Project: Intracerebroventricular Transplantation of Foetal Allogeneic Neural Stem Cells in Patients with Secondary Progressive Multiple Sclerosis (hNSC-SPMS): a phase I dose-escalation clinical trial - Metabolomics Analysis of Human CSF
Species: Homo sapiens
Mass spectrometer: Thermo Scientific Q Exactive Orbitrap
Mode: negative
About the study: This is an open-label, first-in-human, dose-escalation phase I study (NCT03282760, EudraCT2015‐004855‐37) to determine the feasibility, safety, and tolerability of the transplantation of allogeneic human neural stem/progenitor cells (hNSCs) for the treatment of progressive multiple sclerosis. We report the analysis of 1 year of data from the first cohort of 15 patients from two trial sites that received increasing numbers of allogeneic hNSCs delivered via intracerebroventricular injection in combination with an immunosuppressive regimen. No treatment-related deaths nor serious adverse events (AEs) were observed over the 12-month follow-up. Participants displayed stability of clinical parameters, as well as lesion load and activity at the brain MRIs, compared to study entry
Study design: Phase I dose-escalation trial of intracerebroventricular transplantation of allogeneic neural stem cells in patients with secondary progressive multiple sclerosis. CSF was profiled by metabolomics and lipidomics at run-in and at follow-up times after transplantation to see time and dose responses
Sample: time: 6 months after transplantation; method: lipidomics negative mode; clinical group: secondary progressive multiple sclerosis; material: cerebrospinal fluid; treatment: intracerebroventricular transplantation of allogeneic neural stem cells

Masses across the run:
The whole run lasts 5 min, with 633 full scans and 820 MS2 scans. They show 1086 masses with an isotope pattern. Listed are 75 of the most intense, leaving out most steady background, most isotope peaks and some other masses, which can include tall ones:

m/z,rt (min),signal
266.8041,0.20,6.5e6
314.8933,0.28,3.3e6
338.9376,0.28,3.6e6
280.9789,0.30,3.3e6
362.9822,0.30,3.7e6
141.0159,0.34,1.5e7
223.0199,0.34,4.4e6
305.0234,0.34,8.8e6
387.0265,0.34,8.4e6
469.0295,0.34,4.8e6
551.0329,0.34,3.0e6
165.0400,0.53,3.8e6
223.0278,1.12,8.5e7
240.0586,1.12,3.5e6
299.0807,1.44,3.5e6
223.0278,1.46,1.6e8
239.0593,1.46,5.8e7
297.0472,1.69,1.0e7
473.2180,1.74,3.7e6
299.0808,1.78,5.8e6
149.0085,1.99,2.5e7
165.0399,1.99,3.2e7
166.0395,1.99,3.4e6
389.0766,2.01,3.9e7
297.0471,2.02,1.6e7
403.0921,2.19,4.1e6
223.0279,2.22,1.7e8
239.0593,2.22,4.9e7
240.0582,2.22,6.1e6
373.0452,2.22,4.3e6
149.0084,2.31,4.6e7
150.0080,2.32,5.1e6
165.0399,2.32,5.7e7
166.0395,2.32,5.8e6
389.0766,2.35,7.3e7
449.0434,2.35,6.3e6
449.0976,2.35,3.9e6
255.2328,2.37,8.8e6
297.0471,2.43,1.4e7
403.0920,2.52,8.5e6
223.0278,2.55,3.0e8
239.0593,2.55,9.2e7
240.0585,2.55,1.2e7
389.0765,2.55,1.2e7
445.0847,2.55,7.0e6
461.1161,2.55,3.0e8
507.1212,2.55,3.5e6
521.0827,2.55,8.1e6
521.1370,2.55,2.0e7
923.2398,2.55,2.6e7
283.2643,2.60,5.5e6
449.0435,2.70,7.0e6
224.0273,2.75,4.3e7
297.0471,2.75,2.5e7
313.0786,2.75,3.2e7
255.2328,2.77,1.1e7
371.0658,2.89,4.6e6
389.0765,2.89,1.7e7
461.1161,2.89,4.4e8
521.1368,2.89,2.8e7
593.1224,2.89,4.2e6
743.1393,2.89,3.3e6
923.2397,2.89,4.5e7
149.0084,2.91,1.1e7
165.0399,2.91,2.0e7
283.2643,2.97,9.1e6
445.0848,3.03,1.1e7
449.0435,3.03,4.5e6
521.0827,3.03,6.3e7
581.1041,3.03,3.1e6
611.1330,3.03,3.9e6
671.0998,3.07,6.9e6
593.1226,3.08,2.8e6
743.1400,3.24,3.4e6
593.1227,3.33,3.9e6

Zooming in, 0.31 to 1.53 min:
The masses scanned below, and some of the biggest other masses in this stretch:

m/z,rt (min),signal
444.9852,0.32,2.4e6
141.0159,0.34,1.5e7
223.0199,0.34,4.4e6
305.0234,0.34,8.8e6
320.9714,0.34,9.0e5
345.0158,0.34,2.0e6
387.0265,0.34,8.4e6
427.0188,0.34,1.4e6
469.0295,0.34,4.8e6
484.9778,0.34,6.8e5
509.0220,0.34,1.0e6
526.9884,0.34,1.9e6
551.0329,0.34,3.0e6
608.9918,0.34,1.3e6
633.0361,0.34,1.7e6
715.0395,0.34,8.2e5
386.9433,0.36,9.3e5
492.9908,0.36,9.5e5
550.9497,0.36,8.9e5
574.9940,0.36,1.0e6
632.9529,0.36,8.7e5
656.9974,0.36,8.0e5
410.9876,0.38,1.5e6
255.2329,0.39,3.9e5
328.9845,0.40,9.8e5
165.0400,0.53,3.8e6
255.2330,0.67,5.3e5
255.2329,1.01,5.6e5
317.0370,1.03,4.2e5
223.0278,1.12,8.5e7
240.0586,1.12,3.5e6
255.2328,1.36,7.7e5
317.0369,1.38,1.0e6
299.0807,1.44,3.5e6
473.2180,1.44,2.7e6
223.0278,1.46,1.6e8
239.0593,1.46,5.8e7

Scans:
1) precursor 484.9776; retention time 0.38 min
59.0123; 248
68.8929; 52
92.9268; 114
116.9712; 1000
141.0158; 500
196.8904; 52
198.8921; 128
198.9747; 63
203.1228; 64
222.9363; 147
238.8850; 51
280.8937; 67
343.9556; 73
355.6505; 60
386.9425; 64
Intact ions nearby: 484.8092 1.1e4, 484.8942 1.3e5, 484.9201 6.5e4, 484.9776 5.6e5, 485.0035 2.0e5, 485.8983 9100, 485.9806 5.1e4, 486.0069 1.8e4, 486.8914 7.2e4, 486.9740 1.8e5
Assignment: Likely inorganic or metal-containing ion.

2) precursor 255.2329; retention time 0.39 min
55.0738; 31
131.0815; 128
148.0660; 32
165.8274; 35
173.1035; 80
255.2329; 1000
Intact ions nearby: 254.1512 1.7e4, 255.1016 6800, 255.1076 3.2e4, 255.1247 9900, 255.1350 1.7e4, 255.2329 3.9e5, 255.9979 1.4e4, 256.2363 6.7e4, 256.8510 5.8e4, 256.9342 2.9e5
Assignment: Composition C16H31O2-; not identified further.

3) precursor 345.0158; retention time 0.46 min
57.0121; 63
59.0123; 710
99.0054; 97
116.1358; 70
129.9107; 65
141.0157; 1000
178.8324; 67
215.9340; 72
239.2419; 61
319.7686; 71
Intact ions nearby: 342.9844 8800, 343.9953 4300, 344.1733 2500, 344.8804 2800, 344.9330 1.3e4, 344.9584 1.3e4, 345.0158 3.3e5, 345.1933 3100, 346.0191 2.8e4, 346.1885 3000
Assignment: Probably not a sample metabolite as such: salt cluster ion, C8H13O9Na4-.

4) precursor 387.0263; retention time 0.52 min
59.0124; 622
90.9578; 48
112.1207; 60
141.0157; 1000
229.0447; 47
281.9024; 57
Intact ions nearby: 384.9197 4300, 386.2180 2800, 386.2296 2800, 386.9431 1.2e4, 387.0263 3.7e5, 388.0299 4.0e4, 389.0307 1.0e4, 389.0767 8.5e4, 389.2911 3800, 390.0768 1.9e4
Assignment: Probably not a sample metabolite as such: salt cluster ion, C10H15O10Na4-. A better scan would help confirm this.

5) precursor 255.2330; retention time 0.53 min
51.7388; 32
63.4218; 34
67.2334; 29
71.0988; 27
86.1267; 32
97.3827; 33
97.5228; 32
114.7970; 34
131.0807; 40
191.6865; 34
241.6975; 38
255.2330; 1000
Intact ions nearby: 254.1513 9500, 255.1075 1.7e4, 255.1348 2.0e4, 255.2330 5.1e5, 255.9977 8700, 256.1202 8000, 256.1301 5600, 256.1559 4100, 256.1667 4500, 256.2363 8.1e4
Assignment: Ion formula probably C16H31O2-. A better scan would help confirm this.

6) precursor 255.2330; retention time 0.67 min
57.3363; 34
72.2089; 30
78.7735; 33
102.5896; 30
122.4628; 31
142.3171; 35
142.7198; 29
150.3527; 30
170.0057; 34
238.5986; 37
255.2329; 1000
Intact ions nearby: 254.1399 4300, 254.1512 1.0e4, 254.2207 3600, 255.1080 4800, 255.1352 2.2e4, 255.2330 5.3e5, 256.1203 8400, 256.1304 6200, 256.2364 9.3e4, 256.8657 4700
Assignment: Composition C16H31O2-; not identified further. A better scan would help confirm this.

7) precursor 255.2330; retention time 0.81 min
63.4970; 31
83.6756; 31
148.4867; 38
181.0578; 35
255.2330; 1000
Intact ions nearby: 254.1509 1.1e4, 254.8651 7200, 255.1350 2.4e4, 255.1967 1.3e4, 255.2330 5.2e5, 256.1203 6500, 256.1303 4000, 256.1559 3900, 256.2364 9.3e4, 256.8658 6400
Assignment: Ion formula probably C16H31O2-. A better scan would help confirm this.

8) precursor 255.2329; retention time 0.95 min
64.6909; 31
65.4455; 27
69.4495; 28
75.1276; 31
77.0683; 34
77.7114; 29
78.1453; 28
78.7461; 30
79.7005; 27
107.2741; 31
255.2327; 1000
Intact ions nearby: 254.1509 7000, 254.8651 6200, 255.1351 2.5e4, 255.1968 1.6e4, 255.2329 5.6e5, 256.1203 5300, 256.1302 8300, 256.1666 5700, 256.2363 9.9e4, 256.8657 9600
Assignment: Ion formula probably C16H31O2-. A better scan would help confirm this.

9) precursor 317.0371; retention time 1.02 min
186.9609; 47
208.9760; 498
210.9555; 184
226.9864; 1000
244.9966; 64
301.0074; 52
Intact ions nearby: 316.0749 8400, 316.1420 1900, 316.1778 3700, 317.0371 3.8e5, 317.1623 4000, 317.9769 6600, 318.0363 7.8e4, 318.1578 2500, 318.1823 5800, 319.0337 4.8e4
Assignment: Likely inorganic or metal-containing ion.

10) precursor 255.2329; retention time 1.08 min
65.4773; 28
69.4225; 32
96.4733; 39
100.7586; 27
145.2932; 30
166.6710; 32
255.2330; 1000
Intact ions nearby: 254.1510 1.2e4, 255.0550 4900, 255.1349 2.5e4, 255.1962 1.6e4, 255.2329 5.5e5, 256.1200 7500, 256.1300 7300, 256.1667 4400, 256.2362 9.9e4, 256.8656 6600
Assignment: Composition C16H31O2-; not identified further. A better scan would help confirm this.

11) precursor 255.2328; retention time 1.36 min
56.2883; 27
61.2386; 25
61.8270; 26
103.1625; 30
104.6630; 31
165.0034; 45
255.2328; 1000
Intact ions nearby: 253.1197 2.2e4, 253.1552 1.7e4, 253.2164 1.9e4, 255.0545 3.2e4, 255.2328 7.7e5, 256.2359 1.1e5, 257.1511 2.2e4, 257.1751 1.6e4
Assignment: Ion formula probably C16H31O2-. A better scan would help confirm this.

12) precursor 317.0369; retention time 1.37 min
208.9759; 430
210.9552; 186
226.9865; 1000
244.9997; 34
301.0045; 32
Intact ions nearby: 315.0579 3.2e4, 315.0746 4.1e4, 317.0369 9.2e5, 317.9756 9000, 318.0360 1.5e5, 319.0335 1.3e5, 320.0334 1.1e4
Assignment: Likely inorganic or metal-containing ion.

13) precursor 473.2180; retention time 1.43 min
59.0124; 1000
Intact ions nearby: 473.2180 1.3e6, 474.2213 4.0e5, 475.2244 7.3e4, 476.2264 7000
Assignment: Ion formula probably C26H33O8-. A better scan would help confirm this.

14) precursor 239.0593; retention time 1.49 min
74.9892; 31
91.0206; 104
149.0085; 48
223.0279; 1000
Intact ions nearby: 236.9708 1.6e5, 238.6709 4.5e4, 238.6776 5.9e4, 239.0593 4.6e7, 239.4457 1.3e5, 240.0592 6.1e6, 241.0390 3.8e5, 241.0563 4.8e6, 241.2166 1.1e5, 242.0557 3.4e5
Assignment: Candidate ion formulas, none certain: C11H12ClN2O2-, score 0.66. Top candidate: [M-H]- of C11H13ClN2O2.

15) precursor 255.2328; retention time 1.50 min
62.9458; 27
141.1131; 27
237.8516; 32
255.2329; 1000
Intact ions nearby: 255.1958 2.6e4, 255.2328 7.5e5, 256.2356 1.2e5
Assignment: Ion formula probably C16H31O2-.

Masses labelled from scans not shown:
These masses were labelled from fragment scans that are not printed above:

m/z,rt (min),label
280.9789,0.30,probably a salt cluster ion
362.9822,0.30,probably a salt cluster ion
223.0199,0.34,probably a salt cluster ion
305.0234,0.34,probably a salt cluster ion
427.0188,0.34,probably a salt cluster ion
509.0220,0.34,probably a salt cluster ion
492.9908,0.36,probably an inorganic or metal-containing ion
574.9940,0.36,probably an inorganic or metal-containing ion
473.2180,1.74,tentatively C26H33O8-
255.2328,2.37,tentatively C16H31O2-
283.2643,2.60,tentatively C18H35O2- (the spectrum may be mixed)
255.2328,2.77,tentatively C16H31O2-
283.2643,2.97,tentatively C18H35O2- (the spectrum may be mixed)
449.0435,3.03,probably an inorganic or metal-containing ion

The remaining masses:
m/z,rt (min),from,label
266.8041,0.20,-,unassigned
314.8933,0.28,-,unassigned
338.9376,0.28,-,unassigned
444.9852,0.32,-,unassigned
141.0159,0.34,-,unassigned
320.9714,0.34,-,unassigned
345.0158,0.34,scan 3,probably a salt cluster ion
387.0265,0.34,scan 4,probably a salt cluster ion
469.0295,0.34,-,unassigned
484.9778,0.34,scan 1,probably an inorganic or metal-containing ion
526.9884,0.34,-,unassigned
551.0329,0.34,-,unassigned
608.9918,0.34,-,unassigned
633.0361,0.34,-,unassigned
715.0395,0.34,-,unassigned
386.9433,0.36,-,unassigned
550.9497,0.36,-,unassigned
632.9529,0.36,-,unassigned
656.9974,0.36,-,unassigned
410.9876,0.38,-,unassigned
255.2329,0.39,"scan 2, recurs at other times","probably C16H31O2- (perhaps background, or a peak's tail)"
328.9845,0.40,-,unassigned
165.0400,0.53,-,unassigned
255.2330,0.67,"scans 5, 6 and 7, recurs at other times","tentatively C16H31O2- (perhaps background, or a peak's tail)"
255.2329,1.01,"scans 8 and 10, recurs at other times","tentatively C16H31O2- (perhaps background, or a peak's tail)"
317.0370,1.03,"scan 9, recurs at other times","probably an inorganic or metal-containing ion (perhaps background, or a peak's tail)"
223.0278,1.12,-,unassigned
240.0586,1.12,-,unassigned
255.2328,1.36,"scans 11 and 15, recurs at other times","tentatively C16H31O2- (perhaps background, or a peak's tail)"
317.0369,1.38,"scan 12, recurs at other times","probably an inorganic or metal-containing ion (perhaps background, or a peak's tail)"
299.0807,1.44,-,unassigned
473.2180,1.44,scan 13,tentatively C26H33O8-
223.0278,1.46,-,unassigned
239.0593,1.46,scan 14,unassigned
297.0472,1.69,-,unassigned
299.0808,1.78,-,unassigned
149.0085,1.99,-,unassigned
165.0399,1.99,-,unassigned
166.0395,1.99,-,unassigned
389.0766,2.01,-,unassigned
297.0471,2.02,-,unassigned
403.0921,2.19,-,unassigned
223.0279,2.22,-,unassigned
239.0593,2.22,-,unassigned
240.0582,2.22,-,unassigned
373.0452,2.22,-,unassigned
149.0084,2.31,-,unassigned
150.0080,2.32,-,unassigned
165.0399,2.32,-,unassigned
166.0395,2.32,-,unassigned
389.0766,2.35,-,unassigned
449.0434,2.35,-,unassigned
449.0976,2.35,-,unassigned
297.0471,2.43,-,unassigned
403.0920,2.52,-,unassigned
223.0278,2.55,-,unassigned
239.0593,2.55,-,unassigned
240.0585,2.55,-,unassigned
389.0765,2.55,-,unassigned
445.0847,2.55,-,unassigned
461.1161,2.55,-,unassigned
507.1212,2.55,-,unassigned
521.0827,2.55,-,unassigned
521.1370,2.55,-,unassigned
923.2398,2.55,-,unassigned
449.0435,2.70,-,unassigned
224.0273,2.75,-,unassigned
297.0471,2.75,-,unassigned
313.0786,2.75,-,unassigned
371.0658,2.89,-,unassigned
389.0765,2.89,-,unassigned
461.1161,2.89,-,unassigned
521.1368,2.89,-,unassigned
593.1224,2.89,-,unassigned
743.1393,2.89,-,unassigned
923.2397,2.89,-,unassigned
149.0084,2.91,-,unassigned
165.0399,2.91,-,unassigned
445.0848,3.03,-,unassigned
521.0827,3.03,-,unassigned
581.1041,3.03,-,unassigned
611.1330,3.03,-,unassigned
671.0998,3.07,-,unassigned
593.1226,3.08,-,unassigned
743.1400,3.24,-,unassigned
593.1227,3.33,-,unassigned